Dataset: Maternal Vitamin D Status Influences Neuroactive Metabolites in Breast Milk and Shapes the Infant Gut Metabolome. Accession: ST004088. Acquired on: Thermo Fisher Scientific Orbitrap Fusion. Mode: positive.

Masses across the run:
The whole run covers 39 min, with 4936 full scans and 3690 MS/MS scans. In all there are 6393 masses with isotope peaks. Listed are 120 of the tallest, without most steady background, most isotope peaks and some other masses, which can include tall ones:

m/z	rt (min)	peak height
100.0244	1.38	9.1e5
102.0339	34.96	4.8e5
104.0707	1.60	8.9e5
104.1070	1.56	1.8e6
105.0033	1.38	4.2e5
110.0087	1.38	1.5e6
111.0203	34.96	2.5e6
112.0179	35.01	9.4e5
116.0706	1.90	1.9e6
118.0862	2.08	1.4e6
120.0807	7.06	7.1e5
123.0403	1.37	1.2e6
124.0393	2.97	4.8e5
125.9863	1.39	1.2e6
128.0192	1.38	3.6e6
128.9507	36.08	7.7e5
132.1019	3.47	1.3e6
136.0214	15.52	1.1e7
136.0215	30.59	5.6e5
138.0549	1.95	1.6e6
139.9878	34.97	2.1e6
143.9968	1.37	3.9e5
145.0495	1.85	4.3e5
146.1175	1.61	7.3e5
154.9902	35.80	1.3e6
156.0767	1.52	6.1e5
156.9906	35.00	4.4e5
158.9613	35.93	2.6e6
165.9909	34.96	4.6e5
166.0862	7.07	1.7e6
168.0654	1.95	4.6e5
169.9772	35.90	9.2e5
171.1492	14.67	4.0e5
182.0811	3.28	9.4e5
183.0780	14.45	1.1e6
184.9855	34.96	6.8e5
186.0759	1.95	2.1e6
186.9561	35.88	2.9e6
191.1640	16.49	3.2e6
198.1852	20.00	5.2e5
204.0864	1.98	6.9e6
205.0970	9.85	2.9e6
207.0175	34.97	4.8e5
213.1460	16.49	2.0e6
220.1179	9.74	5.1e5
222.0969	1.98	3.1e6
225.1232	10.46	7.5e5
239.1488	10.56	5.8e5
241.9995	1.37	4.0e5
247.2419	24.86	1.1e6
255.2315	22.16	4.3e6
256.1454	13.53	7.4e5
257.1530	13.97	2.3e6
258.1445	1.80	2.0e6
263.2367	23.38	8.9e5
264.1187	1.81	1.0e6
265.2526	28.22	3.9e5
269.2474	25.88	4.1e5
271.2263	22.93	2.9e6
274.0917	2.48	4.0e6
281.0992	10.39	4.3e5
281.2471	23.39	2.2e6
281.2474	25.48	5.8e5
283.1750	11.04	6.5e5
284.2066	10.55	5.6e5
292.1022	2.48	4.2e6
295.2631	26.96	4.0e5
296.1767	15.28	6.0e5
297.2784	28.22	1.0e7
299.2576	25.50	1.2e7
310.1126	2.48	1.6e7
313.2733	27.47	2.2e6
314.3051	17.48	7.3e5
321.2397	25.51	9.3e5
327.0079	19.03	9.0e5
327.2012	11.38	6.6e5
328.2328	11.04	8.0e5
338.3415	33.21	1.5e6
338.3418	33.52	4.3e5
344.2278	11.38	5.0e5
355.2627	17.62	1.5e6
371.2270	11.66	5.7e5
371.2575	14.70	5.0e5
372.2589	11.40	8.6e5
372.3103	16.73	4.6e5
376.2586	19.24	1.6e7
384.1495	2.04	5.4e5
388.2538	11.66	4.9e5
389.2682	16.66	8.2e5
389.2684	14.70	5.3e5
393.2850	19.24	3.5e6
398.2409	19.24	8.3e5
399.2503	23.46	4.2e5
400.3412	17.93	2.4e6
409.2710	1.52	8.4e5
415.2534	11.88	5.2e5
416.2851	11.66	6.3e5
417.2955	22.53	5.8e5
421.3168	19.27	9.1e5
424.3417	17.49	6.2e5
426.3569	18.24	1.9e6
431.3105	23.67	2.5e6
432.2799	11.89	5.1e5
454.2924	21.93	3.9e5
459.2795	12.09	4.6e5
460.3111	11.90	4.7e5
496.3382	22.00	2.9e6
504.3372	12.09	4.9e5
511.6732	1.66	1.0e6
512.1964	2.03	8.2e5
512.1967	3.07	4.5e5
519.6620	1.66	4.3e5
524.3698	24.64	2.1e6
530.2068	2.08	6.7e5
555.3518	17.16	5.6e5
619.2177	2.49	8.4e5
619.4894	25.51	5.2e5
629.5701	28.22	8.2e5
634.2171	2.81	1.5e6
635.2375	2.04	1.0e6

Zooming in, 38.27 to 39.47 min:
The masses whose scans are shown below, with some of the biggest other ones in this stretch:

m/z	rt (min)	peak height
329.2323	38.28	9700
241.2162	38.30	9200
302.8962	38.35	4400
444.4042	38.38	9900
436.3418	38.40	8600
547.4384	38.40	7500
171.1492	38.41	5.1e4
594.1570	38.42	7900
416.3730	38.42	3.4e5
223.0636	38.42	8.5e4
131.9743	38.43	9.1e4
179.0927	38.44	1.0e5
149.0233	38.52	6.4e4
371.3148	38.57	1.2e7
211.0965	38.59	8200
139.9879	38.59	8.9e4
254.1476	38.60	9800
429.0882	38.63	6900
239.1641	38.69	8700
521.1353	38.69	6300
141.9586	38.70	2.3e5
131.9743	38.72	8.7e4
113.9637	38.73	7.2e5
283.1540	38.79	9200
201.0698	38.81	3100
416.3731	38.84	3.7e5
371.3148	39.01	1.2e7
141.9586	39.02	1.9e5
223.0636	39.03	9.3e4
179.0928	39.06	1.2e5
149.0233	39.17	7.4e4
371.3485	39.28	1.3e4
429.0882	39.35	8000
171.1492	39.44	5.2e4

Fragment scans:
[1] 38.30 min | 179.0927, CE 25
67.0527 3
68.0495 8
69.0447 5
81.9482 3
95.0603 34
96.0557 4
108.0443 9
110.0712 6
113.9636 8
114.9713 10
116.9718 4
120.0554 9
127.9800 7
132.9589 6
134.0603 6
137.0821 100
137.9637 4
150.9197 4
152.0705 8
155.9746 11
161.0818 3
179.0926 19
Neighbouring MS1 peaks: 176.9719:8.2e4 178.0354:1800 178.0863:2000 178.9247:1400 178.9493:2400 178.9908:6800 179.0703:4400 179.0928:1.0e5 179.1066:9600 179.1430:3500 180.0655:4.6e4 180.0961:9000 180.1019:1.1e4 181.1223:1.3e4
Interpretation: C8H11N4O+; most likely C8H10N4O as [M+H]+. No structure assigned. Confidence 0.88.
Annotated peaks: 179.0926: C8H11N4O+ (precursor) | 137.0821: C6H9N4+ loss of C2H2O | 120.0554: C6H6N3+ loss of C2H5NO | 110.0712: C5H8N3+ loss of C3H3NO | 108.0443: C6H6NO+ loss of C2H5N3 | 96.0557: C4H6N3+ loss of C4H5NO | 95.0603: C5H7N2+ loss of C3H4N2O | 69.0447: C3H5N2+ loss of C5H6N2O | 68.0495: C4H6N+ loss of C4H5N3O

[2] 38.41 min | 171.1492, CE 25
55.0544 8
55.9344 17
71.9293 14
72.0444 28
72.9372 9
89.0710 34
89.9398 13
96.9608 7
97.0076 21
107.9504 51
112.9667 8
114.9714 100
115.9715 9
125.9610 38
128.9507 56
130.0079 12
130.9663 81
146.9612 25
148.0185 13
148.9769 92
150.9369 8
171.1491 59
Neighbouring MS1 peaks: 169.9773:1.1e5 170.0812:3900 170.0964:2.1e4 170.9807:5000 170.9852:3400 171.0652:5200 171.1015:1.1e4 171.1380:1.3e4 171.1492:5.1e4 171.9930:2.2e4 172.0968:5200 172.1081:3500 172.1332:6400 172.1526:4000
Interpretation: Ion formula probably C9H19N2O+. Much of the strong signal is not assigned to this ion. The spectrum may be mixed.

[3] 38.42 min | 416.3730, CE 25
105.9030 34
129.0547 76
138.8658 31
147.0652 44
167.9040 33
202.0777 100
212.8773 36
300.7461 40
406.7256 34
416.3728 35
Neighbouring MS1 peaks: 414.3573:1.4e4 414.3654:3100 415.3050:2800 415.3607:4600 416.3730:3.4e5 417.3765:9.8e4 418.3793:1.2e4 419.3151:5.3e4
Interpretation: The ion is C24H50NO4+. This scan alone may not settle the call.

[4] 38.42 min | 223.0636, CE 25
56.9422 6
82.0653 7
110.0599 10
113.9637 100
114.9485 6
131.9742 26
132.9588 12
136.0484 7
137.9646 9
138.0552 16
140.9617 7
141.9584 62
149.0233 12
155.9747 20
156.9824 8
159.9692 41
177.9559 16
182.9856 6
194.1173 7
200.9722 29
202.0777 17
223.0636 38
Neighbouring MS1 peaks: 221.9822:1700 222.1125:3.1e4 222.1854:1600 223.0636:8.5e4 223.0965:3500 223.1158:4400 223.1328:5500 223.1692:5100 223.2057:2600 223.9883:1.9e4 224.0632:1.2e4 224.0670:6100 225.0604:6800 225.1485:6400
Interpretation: Low-mass fragments fit 110.0599 C6H8NO+, 82.0653 C5H8N+. No confident formula. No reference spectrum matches.

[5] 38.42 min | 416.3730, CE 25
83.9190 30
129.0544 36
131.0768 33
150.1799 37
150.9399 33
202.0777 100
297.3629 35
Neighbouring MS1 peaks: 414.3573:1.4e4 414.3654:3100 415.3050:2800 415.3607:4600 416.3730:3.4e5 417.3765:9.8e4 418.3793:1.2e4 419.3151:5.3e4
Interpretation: C24H50NO4+; most likely C24H46O4 as [M+NH4]+. No structure assigned.

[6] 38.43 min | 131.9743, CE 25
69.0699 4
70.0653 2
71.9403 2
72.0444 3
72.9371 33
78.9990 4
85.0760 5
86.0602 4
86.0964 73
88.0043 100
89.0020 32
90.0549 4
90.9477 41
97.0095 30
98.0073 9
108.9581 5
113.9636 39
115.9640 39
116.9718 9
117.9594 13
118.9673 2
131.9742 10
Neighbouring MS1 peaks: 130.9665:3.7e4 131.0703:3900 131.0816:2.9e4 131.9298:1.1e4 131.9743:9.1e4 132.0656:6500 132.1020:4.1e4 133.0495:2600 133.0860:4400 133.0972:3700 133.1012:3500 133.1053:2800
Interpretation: Losses from the precursor: H2O to 113.9636. No confident formula. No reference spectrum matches.

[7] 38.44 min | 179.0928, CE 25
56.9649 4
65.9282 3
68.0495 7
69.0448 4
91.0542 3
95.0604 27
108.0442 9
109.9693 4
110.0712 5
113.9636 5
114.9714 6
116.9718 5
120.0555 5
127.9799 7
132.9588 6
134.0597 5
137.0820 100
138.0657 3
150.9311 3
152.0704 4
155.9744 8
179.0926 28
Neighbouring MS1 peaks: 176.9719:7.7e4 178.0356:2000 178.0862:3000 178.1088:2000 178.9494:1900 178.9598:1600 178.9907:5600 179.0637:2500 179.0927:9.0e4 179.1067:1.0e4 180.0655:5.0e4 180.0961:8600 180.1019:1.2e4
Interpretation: Ion formula probably C8H11N4O+. Confidence 0.66.
Annotated peaks: 179.0926: C8H11N4O+ (precursor) | 137.0820: C6H9N4+ loss of C2H2O | 120.0555: C6H6N3+ loss of C2H5NO | 110.0712: C5H8N3+ loss of C3H3NO | 108.0442: C6H6NO+ loss of C2H5N3 | 95.0604: C5H7N2+ loss of C3H4N2O | 69.0448: C3H5N2+ loss of C5H6N2O | 68.0495: C4H6N+ loss of C4H5N3O

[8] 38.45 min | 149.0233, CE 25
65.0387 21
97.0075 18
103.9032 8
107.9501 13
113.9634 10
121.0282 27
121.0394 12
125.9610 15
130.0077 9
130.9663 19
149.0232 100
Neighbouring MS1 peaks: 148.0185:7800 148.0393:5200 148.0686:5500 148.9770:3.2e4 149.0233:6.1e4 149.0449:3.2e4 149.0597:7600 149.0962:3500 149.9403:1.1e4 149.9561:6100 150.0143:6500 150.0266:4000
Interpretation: The ion is C8H5O3+. The spectrum may be mixed.

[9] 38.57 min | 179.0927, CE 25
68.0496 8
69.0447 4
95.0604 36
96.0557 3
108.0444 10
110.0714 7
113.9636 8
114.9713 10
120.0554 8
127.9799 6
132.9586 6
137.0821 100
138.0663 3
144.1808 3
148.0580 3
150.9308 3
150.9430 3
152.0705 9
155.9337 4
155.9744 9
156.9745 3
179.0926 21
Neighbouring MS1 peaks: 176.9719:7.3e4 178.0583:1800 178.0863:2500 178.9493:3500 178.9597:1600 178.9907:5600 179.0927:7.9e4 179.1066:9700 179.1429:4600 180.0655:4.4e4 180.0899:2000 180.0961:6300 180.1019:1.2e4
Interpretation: Ion formula probably C8H11N4O+. Confidence 0.66.
Annotated peaks: 179.0926: C8H11N4O+ (precursor) | 137.0821: C6H9N4+ loss of C2H2O | 120.0554: C6H6N3+ loss of C2H5NO | 110.0714: C5H8N3+ loss of C3H3NO | 108.0444: C6H6NO+ loss of C2H5N3 | 95.0604: C5H7N2+ loss of C3H4N2O | 68.0496: C4H6N+ loss of C4H5N3O

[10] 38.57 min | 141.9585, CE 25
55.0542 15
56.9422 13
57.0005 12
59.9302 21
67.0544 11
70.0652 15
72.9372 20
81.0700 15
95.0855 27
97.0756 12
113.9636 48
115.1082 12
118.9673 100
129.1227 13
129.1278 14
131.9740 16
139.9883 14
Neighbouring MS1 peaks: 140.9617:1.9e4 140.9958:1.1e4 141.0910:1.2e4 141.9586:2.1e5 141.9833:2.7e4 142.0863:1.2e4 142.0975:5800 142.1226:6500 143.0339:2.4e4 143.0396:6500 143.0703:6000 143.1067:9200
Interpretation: Reads as inorganic or metal-containing ion. This scan alone may not settle the call. Confidence 0.78.

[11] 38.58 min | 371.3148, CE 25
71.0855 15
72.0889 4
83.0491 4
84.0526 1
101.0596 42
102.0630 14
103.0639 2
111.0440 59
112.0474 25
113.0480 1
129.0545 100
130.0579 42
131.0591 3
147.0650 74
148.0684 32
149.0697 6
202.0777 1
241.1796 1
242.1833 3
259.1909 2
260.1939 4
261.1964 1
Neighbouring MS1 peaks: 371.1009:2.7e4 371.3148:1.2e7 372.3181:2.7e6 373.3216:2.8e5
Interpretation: Likely Di(2-ethylhexyl) adipate, CCCCC(CC)COC(=O)CCCCC(=O)OCC(CC)CCCC or a close isomer (C22H42O4, [M+H]+). Confidence 0.87. Class: Fatty Acyls.
Structure candidates for C22H42O4 [M+H]+, most likely first: Di(2-ethylhexyl) adipate, CCCCC(CC)COC(=O)CCCCC(=O)OCC(CC)CCCC, p=44% | something else, p=56%
Annotated peaks: 147.0650: C6H11O4+ | 129.0545: C6H9O3+ | 111.0440: C6H7O2+ | 101.0596: C5H9O2+ | 83.0491: C5H7O+ | 71.0855: C5H11+

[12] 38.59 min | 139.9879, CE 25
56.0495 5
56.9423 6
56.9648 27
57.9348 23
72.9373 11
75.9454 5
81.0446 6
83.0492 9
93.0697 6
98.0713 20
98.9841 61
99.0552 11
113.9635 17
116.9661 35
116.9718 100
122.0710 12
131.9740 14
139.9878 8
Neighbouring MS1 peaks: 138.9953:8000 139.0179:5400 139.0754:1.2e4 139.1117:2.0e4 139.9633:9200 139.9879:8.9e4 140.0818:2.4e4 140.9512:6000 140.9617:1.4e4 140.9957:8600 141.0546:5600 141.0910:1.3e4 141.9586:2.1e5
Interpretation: Reads as inorganic or metal-containing ion. Confidence 0.80.

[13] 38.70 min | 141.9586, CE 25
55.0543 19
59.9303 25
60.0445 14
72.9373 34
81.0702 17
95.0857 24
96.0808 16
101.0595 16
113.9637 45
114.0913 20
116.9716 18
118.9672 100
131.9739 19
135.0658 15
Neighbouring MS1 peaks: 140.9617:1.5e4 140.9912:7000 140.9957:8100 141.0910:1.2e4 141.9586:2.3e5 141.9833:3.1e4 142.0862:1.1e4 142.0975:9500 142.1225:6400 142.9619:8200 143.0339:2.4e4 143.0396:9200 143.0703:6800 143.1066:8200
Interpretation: Reads as inorganic or metal-containing ion. Confidence 0.80.

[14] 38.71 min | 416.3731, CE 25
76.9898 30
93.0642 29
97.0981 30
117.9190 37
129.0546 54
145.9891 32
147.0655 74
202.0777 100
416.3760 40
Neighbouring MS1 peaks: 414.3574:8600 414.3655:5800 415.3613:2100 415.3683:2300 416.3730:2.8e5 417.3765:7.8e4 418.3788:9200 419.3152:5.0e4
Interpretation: Ion formula probably C24H50NO4+. This scan alone may not settle the call.

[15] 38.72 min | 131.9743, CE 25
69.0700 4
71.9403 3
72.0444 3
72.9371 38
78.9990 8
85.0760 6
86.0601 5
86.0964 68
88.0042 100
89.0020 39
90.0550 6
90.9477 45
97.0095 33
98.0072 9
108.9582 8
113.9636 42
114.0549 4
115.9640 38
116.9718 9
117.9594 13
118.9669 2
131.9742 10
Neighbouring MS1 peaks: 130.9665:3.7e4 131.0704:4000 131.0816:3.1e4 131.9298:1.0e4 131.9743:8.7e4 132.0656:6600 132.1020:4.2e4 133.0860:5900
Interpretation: Losses from the precursor: H2O to 113.9636. No confident formula. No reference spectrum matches.

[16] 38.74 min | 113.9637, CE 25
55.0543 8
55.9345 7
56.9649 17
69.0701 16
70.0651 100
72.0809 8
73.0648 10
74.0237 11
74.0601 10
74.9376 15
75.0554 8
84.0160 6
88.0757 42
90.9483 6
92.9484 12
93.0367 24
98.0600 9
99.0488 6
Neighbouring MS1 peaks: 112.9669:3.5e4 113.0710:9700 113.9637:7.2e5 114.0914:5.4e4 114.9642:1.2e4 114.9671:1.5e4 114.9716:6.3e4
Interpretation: No confident formula. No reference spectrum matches.

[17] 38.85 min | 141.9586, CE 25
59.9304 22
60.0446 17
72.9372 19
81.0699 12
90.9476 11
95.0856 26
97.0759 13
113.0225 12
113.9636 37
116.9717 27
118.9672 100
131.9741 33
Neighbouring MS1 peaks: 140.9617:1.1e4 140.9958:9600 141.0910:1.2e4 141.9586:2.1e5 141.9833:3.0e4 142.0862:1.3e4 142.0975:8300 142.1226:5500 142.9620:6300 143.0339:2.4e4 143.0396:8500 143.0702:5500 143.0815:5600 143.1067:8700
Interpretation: Reads as inorganic or metal-containing ion. Confidence 0.80.

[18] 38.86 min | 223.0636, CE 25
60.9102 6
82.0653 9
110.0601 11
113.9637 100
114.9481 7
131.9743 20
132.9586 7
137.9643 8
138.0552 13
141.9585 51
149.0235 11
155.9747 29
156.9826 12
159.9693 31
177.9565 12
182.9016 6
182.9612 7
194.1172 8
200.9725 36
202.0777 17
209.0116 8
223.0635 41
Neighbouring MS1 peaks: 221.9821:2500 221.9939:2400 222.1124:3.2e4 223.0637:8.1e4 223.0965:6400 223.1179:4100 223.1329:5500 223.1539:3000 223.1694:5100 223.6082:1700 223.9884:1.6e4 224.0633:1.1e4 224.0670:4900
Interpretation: Low-mass fragments fit 110.0601 C6H8NO+, 82.0653 C5H8N+. No confident formula. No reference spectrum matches.

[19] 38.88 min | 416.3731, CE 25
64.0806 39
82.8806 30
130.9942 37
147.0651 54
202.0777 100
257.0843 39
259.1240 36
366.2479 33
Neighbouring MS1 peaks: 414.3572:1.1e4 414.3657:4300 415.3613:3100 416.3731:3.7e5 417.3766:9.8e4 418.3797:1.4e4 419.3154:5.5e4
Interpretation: Ion formula probably C24H50NO4+. Much of the strong signal is not assigned to this ion.

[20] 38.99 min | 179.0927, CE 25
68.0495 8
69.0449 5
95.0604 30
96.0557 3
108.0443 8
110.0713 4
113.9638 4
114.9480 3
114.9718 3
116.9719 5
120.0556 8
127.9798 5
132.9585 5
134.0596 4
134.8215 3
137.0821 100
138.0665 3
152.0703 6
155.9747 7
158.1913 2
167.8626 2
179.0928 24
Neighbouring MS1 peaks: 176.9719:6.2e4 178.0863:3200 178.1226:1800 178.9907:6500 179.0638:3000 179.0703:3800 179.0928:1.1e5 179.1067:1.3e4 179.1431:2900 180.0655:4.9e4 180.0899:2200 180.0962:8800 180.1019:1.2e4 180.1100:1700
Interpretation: C8H11N4O+; most likely C8H10N4O as [M+H]+. No structure assigned. Confidence 0.88.
Annotated peaks: 179.0928: C8H11N4O+ (precursor) | 137.0821: C6H9N4+ loss of C2H2O | 120.0556: C6H6N3+ loss of C2H5NO | 108.0443: C6H6NO+ loss of C2H5N3 | 95.0604: C5H7N2+ loss of C3H4N2O | 69.0449: C3H5N2+ loss of C5H6N2O | 68.0495: C4H6N+ loss of C4H5N3O

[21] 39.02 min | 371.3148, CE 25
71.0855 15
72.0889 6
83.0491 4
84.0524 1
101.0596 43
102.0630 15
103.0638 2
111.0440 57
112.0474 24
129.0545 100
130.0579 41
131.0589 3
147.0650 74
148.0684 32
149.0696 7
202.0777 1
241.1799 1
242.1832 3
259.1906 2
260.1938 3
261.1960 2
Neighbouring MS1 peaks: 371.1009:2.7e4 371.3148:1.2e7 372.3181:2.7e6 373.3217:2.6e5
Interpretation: Likely Di(2-ethylhexyl) adipate, CCCCC(CC)COC(=O)CCCCC(=O)OCC(CC)CCCC or a close isomer (C22H42O4, [M+H]+). Confidence 0.87. Class: Fatty Acyls.
Structure candidates for C22H42O4 [M+H]+, most likely first: Di(2-ethylhexyl) adipate, CCCCC(CC)COC(=O)CCCCC(=O)OCC(CC)CCCC, p=44% | something else, p=56%
Annotated peaks: 147.0650: C6H11O4+ | 129.0545: C6H9O3+ | 111.0440: C6H7O2+ | 101.0596: C5H9O2+ | 83.0491: C5H7O+ | 71.0855: C5H11+

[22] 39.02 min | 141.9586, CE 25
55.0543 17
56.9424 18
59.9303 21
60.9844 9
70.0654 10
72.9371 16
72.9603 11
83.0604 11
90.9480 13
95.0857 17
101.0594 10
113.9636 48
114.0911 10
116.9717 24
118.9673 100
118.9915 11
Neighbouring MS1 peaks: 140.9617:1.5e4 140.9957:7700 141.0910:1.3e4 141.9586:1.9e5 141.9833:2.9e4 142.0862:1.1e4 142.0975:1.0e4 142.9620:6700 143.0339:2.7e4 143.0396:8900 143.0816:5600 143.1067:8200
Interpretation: Reads as inorganic or metal-containing ion. Confidence 0.80.

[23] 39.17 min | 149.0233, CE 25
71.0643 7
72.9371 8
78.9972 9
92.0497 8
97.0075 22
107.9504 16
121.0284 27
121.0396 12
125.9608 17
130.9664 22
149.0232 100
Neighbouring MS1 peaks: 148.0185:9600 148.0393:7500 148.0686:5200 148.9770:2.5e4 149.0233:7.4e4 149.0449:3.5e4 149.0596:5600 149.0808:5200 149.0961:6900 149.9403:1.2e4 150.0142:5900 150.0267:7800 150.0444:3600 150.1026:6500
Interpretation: Ion formula probably C8H5O3+. The spectrum may be mixed.

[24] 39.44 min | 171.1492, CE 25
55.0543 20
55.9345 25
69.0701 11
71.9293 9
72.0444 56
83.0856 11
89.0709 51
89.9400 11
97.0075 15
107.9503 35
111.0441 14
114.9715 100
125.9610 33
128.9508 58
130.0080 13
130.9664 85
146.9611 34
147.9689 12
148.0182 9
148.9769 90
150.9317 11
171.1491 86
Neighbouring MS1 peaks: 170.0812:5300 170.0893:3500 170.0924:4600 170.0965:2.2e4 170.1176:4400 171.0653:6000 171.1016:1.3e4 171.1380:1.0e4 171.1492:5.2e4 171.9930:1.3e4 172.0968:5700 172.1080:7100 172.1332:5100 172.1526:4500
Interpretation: Ion formula probably C9H19N2O+. Much of the strong signal is not assigned to this ion.

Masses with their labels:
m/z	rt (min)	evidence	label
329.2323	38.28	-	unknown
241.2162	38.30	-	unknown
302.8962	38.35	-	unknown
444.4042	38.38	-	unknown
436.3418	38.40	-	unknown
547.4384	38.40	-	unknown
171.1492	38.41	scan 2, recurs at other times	tentatively C9H19N2O+ (the spectrum may be mixed) (perhaps background, or a peak's tail)
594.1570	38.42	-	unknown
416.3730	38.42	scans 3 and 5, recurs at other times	probably C24H46O4 [M+NH4]+ (perhaps background, or a peak's tail)
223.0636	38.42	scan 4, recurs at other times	unknown (perhaps background, or a peak's tail)
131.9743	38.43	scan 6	unknown
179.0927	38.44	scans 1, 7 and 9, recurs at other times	probably C8H10N4O [M+H]+ (perhaps background, or a peak's tail)
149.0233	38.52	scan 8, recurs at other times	probably C8H5O3+ (the spectrum may be mixed) (perhaps background, or a peak's tail)
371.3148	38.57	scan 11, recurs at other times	likely Di(2-ethylhexyl) adipate or an isomer, C22H42O4 [M+H]+, usually a lab contaminant (perhaps background, or a peak's tail)
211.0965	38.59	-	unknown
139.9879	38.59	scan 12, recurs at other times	probably an inorganic or metal-containing ion (perhaps background, or a peak's tail)
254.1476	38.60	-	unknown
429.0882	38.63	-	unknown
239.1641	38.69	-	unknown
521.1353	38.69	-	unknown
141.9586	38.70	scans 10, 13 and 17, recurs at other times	probably an inorganic or metal-containing ion (perhaps background, or a peak's tail)
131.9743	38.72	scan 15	unknown
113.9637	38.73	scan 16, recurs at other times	unknown (perhaps background, or a peak's tail)
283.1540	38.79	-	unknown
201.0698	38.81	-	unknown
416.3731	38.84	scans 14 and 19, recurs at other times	tentatively C24H50NO4+ (perhaps background, or a peak's tail)
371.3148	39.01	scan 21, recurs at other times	likely Di(2-ethylhexyl) adipate or an isomer, C22H42O4 [M+H]+, usually a lab contaminant (perhaps background, or a peak's tail)
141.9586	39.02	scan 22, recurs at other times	probably an inorganic or metal-containing ion (perhaps background, or a peak's tail)
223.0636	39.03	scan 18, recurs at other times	unknown (perhaps background, or a peak's tail)
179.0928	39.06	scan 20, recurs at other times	probably C8H10N4O [M+H]+ (perhaps background, or a peak's tail)
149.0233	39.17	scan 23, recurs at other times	tentatively C8H5O3+ (the spectrum may be mixed) (perhaps background, or a peak's tail)
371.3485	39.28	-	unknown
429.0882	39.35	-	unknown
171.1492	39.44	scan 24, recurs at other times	tentatively C9H19N2O+ (the spectrum may be mixed) (perhaps background, or a peak's tail)